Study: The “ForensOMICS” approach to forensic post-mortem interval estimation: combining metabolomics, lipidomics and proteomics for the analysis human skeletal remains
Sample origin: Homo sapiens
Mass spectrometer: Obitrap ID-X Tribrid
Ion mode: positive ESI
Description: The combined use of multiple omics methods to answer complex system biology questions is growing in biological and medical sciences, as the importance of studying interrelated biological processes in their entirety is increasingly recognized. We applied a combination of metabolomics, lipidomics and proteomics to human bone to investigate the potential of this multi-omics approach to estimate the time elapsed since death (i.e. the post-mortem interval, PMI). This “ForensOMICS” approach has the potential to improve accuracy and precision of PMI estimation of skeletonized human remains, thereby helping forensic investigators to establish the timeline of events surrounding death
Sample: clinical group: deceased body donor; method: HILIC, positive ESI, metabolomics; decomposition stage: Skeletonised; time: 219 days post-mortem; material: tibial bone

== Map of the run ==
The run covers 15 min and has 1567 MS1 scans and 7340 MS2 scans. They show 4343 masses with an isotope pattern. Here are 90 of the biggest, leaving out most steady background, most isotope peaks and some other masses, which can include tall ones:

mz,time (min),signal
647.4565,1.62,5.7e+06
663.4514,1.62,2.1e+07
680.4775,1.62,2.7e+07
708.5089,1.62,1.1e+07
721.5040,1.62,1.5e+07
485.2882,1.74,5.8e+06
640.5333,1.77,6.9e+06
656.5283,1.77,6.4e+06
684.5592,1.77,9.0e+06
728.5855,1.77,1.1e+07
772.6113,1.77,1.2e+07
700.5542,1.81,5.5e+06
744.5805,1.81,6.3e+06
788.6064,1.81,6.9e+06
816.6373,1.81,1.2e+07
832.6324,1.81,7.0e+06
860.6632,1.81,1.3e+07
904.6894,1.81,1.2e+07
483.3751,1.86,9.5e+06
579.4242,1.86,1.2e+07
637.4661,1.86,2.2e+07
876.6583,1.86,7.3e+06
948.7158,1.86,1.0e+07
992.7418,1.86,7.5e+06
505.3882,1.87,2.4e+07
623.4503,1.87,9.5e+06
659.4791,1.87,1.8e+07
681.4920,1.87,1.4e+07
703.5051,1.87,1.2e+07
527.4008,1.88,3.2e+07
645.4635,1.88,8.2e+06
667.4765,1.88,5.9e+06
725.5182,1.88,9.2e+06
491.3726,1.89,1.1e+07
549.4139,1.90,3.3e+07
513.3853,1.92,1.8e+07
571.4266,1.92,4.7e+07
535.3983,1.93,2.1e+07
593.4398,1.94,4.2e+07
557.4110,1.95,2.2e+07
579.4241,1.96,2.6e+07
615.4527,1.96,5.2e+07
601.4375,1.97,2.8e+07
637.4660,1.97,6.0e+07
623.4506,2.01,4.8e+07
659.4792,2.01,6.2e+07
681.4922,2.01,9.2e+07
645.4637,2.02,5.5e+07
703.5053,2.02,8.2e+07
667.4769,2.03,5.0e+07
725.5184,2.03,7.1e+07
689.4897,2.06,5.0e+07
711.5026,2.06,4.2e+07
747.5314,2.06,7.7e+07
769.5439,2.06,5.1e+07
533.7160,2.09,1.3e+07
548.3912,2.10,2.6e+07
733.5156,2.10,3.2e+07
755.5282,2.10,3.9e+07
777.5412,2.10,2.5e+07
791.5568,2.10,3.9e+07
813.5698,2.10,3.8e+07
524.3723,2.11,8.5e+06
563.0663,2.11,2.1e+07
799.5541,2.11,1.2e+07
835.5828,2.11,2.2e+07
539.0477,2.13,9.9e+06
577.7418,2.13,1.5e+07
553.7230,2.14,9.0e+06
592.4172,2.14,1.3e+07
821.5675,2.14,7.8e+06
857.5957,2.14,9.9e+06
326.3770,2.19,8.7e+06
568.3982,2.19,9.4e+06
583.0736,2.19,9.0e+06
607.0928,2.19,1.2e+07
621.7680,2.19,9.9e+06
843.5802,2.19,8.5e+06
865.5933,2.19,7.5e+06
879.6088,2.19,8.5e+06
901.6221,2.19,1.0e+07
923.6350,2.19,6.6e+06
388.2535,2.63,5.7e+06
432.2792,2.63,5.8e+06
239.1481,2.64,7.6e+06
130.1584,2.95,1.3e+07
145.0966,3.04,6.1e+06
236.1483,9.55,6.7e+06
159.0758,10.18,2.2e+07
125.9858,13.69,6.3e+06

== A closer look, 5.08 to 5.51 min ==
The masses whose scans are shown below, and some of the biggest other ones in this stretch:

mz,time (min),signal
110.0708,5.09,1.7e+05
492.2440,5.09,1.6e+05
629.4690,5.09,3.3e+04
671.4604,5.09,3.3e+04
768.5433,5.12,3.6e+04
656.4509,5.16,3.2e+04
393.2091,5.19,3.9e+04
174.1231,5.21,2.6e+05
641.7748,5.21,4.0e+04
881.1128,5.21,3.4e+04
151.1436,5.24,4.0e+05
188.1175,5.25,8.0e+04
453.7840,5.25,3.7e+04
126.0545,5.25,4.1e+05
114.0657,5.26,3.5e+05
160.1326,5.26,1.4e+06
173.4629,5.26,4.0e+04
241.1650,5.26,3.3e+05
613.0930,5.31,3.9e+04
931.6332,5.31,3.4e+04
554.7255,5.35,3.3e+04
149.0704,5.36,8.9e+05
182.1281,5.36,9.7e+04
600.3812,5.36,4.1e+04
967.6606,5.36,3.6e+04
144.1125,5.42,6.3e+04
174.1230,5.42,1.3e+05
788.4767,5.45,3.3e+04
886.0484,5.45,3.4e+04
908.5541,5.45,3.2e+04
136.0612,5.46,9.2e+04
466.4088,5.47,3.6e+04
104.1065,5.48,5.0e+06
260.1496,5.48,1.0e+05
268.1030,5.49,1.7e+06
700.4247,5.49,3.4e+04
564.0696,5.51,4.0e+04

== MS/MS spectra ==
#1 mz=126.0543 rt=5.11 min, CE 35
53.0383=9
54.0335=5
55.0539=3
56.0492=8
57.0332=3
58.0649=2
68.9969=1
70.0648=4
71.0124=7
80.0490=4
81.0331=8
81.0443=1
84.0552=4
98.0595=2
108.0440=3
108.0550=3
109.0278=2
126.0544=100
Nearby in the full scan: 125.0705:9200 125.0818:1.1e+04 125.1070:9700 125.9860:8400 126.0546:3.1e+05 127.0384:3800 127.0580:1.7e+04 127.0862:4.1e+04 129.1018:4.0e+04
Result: Likely formula C6H7NO2 ([M+H]+, ion C6H8NO2+). (p = 0.98).
Peaks:
  53.0383 C4H5+
  54.0335 C3H4N+
  55.0539 C4H7+
  56.0492 C3H6N+
  57.0332 C3H5O+
  68.9969 C3HO2+
  70.0648 C4H8N+
  71.0124 C3H3O2+
  80.0490 C5H6N+
  81.0331 C5H5O+
  98.0595 C5H8NO+
  108.0440 C6H6NO+
  109.0278 C6H5O2+
  126.0544 precursor
Structure candidates for C6H7NO2 [M+H]+, most likely first:
  2-methyl-4H-1,4-oxazepin-5-one, CC1=CNC(=O)C=CO1 (6%)
  Cc1occc(=O)c1N (in silico) (4%)
  Cc1c(N)occc1=O (in silico) (3%)
  something else (87%)

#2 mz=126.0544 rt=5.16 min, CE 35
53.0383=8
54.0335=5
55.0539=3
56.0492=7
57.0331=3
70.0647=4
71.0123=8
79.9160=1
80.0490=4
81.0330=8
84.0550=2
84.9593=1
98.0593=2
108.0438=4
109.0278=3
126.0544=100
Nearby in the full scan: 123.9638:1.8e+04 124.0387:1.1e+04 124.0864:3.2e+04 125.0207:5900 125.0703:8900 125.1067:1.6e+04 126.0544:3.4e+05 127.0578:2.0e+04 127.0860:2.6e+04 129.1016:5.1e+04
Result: Likely formula C6H7NO2 ([M+H]+, ion C6H8NO2+). (p = 0.99).
Peaks:
  53.0383 C4H5+
  54.0335 C3H4N+
  55.0539 C4H7+
  56.0492 C3H6N+
  57.0331 C3H5O+
  70.0647 C4H8N+
  71.0123 C3H3O2+
  80.0490 C5H6N+
  81.0330 C5H5O+
  98.0593 C5H8NO+
  108.0438 C6H6NO+
  109.0278 C6H5O2+
  126.0544 precursor
Structure candidates for C6H7NO2 [M+H]+, most likely first:
  2-methyl-4H-1,4-oxazepin-5-one, CC1=CNC(=O)C=CO1 (6%)
  Cc1occc(=O)c1N (in silico) (4%)
  Cc1c(N)occc1=O (in silico) (3%)
  something else (87%)

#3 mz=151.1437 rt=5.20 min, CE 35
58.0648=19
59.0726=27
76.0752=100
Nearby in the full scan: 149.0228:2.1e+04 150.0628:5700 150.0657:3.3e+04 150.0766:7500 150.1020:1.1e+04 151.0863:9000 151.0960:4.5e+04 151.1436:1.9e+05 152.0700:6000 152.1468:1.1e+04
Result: Ion formula C6H19N2O2+; adduct and structure open. (p = 1.00). Class: Organonitrogen compounds.
Peaks:
  58.0648 C3H8N+
  76.0752 C3H10NO+

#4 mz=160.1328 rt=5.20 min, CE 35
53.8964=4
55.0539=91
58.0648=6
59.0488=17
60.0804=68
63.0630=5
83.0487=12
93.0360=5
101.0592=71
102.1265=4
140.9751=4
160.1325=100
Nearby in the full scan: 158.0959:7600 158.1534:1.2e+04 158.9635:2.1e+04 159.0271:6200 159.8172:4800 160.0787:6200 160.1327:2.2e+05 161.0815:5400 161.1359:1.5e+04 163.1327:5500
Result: Ion formula C8H18NO2+; adduct and structure open. (p = 1.00).
Peaks:
  55.0539 C4H7+
  58.0648 C3H8N+
  59.0488 C3H7O+
  60.0804 C3H10N+
  83.0487 C5H7O+
  101.0592 C5H9O2+
  102.1265 C6H16N+
  160.1325 precursor

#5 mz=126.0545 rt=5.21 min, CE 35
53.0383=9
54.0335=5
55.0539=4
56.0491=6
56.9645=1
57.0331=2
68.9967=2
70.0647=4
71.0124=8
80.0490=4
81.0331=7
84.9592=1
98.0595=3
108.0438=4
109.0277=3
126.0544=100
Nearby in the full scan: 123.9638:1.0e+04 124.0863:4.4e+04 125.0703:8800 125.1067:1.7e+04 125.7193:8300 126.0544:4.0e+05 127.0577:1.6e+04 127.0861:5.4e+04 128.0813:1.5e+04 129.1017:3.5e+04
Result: Likely formula C6H7NO2 ([M+H]+, ion C6H8NO2+). (p = 0.99).
Peaks:
  53.0383 C4H5+
  54.0335 C3H4N+
  55.0539 C4H7+
  56.0491 C3H6N+
  57.0331 C3H5O+
  68.9967 C3HO2+
  70.0647 C4H8N+
  71.0124 C3H3O2+
  80.0490 C5H6N+
  81.0331 C5H5O+
  98.0595 C5H8NO+
  108.0438 C6H6NO+
  109.0277 C6H5O2+
  126.0544 precursor
Structure candidates for C6H7NO2 [M+H]+, most likely first:
  2-methyl-4H-1,4-oxazepin-5-one, CC1=CNC(=O)C=CO1 (6%)
  Cc1occc(=O)c1N (in silico) (4%)
  Cc1c(N)occc1=O (in silico) (3%)
  something else (87%)

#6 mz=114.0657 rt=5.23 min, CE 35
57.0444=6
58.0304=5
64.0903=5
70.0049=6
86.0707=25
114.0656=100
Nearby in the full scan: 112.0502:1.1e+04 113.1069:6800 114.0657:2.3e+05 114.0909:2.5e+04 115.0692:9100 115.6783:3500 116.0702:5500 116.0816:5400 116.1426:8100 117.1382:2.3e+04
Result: Likely formula C4H7N3O ([M+H]+, ion C4H8N3O+). (p = 0.92).
Peaks:
  57.0444 C2H5N2+
  86.0707 C3H8N3+
  114.0656 precursor
Structure candidates for C4H7N3O [M+H]+, most likely first:
  3,4-dimethyl-1H-1,2,4-triazol-5-one, Cc1n[nH]c(=O)n1C (15%)
  Creatinine, CN1CC(=O)NC1=N (6%)
  something else (79%)

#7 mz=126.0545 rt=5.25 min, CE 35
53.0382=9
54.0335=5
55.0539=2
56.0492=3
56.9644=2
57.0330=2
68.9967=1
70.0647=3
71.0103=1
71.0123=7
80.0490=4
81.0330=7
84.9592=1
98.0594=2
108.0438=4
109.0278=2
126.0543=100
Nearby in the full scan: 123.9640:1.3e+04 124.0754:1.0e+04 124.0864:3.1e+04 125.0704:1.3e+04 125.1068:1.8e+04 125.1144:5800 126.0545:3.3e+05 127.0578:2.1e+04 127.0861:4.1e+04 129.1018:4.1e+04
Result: Likely formula C6H7NO2 ([M+H]+, ion C6H8NO2+). (p = 0.97).
Peaks:
  53.0382 C4H5+
  54.0335 C3H4N+
  55.0539 C4H7+
  56.0492 C3H6N+
  57.0330 C3H5O+
  68.9967 C3HO2+
  70.0647 C4H8N+
  71.0123 C3H3O2+
  80.0490 C5H6N+
  81.0330 C5H5O+
  98.0594 C5H8NO+
  108.0438 C6H6NO+
  109.0278 C6H5O2+
  126.0543 precursor
Structure candidates for C6H7NO2 [M+H]+, most likely first:
  2-methyl-4H-1,4-oxazepin-5-one, CC1=CNC(=O)C=CO1 (6%)
  Cc1occc(=O)c1N (in silico) (4%)
  Cc1c(N)occc1=O (in silico) (3%)
  something else (87%)

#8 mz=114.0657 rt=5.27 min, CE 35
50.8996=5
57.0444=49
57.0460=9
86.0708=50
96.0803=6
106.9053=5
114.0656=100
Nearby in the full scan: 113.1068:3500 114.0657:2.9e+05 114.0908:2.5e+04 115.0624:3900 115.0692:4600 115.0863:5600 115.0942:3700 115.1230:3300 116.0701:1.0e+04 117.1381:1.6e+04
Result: Likely formula C4H7N3O ([M+H]+, ion C4H8N3O+). (p = 0.90).
Peaks:
  57.0444 C2H5N2+
  86.0708 C3H8N3+
  114.0656 precursor
Structure candidates for C4H7N3O [M+H]+, most likely first:
  Creatinine, CN1CC(=O)NC1=N (10%)
  something else (90%)

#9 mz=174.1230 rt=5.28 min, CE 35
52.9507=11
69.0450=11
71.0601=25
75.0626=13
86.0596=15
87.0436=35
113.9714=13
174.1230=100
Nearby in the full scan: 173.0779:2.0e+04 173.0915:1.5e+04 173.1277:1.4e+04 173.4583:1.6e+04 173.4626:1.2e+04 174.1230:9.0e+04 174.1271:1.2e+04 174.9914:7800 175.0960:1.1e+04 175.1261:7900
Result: Ion formula C7H16N3O2+; adduct and structure open. (p = 1.00).
Peaks:
  69.0450 C3H5N2+
  71.0601 C3H7N2+
  86.0596 C4H8NO+
  87.0436 C4H7O2+
  174.1230 precursor
Structure candidates for C7H15N3O2 [M+H]+, most likely first:
  4-[[amino(dimethylamino)methylidene]amino]butanoic acid, CN(C)C(N)=NCCCC(=O)O (7%)
  CN=C(NC)NCCCC(=O)O (in silico) (5%)
  something else (88%)

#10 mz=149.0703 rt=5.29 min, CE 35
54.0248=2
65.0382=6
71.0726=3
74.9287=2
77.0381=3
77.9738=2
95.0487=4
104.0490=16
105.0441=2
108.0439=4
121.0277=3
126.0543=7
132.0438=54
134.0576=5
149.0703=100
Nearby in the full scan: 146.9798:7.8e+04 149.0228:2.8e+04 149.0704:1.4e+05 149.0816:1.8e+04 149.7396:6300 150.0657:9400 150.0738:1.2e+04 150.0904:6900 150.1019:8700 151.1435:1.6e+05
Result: Likely formula C8H8N2O ([M+H]+, ion C8H9N2O+). (p = 0.94).
Peaks:
  65.0382 C5H5+
  77.0381 C6H5+
  95.0487 C6H7O+
  104.0490 C7H6N+
  108.0439 C6H6NO+
  132.0438 C8H6NO+
  149.0703 precursor

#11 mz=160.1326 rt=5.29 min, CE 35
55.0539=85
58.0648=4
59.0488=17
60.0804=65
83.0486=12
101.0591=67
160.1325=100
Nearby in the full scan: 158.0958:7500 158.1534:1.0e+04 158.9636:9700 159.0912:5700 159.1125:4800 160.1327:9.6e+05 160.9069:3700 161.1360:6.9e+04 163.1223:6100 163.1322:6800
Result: Ion formula C8H18NO2+; adduct and structure open. (p = 1.00).
Peaks:
  55.0539 C4H7+
  58.0648 C3H8N+
  59.0488 C3H7O+
  60.0804 C3H10N+
  83.0486 C5H7O+
  101.0591 C5H9O2+
  160.1325 precursor

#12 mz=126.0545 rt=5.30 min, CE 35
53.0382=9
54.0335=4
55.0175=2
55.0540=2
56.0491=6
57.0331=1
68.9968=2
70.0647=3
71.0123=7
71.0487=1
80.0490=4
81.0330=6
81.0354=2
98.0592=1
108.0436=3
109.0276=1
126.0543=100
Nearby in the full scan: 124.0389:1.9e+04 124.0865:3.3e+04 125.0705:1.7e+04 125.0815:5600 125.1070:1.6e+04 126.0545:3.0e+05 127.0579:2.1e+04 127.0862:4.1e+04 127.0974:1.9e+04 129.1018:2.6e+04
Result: Likely formula C6H7NO2 ([M+H]+, ion C6H8NO2+). (p = 0.99).
Peaks:
  53.0382 C4H5+
  54.0335 C3H4N+
  55.0175 C3H3O+
  55.0540 C4H7+
  56.0491 C3H6N+
  57.0331 C3H5O+
  68.9968 C3HO2+
  70.0647 C4H8N+
  71.0123 C3H3O2+
  71.0487 C4H7O+
  80.0490 C5H6N+
  81.0330 C5H5O+
  98.0592 C5H8NO+
  108.0436 C6H6NO+
  109.0276 C6H5O2+
  126.0543 precursor
Structure candidates for C6H7NO2 [M+H]+, most likely first:
  2-methyl-4H-1,4-oxazepin-5-one, CC1=CNC(=O)C=CO1 (6%)
  Cc1occc(=O)c1N (in silico) (4%)
  Cc1c(N)occc1=O (in silico) (3%)
  something else (87%)

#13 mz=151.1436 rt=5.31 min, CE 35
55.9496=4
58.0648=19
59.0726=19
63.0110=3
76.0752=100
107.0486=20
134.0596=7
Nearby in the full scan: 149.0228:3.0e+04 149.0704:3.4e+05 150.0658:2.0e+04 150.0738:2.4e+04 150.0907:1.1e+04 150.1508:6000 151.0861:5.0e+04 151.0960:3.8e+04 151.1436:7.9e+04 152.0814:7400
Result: Ion formula C6H19N2O2+; adduct and structure open. (p = 1.00). Class: Organonitrogen compounds.
Peaks:
  58.0648 C3H8N+
  76.0752 C3H10NO+

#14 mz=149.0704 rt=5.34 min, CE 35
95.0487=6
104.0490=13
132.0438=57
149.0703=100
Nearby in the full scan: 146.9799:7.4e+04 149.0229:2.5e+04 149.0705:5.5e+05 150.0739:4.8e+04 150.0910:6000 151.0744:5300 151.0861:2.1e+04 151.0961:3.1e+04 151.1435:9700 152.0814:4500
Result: Likely formula C8H8N2O ([M+H]+, ion C8H9N2O+). (p = 0.95).
Peaks:
  95.0487 C6H7O+
  104.0490 C7H6N+
  132.0438 C8H6NO+
  149.0703 precursor

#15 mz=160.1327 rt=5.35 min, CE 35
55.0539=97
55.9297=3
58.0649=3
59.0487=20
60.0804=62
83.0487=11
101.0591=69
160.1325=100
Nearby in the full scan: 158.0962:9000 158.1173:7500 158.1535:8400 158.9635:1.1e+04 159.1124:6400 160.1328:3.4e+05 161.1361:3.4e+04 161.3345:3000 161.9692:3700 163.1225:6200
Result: Ion formula C8H18NO2+; adduct and structure open. (p = 1.00).
Peaks:
  55.0539 C4H7+
  59.0487 C3H7O+
  60.0804 C3H10N+
  83.0487 C5H7O+
  101.0591 C5H9O2+
  160.1325 precursor

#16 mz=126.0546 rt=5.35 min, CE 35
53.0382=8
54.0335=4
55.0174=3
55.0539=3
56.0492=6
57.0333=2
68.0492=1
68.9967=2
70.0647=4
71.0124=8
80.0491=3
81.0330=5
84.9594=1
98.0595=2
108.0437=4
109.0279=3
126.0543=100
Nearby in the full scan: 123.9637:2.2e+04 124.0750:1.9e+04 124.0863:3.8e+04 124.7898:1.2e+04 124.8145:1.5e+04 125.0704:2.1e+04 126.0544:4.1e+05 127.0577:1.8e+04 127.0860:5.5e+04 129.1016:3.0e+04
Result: Likely formula C6H7NO2 ([M+H]+, ion C6H8NO2+). (p = 0.99).
Peaks:
  53.0382 C4H5+
  54.0335 C3H4N+
  55.0174 C3H3O+
  55.0539 C4H7+
  56.0492 C3H6N+
  57.0333 C3H5O+
  68.0492 C4H6N+
  68.9967 C3HO2+
  70.0647 C4H8N+
  71.0124 C3H3O2+
  80.0491 C5H6N+
  81.0330 C5H5O+
  98.0595 C5H8NO+
  108.0437 C6H6NO+
  109.0279 C6H5O2+
  126.0543 precursor
Structure candidates for C6H7NO2 [M+H]+, most likely first:
  2-methyl-4H-1,4-oxazepin-5-one, CC1=CNC(=O)C=CO1 (6%)
  Cc1occc(=O)c1N (in silico) (4%)
  Cc1c(N)occc1=O (in silico) (3%)
  something else (87%)

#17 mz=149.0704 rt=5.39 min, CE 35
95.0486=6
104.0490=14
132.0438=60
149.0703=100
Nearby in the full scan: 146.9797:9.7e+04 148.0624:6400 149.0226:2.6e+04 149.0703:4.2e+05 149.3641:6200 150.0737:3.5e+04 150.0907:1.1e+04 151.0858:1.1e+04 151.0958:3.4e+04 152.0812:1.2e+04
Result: Ion formula C8H9N2O+; adduct and structure open. (p = 1.00).
Peaks:
  95.0486 C6H7O+
  104.0490 C7H6N+
  132.0438 C8H6NO+
  149.0703 precursor

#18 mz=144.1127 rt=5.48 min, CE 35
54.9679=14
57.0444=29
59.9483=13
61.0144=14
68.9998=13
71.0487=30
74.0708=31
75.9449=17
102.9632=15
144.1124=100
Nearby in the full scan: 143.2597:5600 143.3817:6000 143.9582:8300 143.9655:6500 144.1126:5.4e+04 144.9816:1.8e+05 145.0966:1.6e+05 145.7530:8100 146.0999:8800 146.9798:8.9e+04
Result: Likely formula C6H13N3O ([M+H]+, ion C6H14N3O+). This scan alone may not settle the call. (p = 0.88).
Peaks:
  57.0444 C2H5N2+
  71.0487 C4H7O+
  144.1124 precursor

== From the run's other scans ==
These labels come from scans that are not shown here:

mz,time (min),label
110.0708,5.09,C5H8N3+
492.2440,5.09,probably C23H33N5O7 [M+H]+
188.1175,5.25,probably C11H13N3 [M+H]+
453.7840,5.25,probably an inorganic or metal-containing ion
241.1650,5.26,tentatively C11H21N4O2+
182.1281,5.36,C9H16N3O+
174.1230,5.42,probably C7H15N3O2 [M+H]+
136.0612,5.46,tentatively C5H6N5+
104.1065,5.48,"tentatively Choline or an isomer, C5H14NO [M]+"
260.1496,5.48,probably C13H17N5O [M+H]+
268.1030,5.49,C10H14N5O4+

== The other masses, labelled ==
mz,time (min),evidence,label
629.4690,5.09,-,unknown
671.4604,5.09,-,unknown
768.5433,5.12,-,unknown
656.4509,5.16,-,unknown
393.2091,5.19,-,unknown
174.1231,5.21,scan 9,C7H16N3O2+
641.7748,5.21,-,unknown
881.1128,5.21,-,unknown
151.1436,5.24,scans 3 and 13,C6H19N2O2+
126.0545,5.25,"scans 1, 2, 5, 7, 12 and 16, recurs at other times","probably C6H7NO2 [M+H]+ (perhaps background, or a peak's tail)"
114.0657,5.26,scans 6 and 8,probably C4H7N3O [M+H]+
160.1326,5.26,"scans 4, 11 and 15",C8H18NO2+
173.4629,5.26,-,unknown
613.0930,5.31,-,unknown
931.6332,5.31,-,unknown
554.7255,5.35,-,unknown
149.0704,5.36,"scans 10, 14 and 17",probably C8H8N2O [M+H]+
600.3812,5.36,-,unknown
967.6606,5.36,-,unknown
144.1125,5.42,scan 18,probably C6H13N3O [M+H]+
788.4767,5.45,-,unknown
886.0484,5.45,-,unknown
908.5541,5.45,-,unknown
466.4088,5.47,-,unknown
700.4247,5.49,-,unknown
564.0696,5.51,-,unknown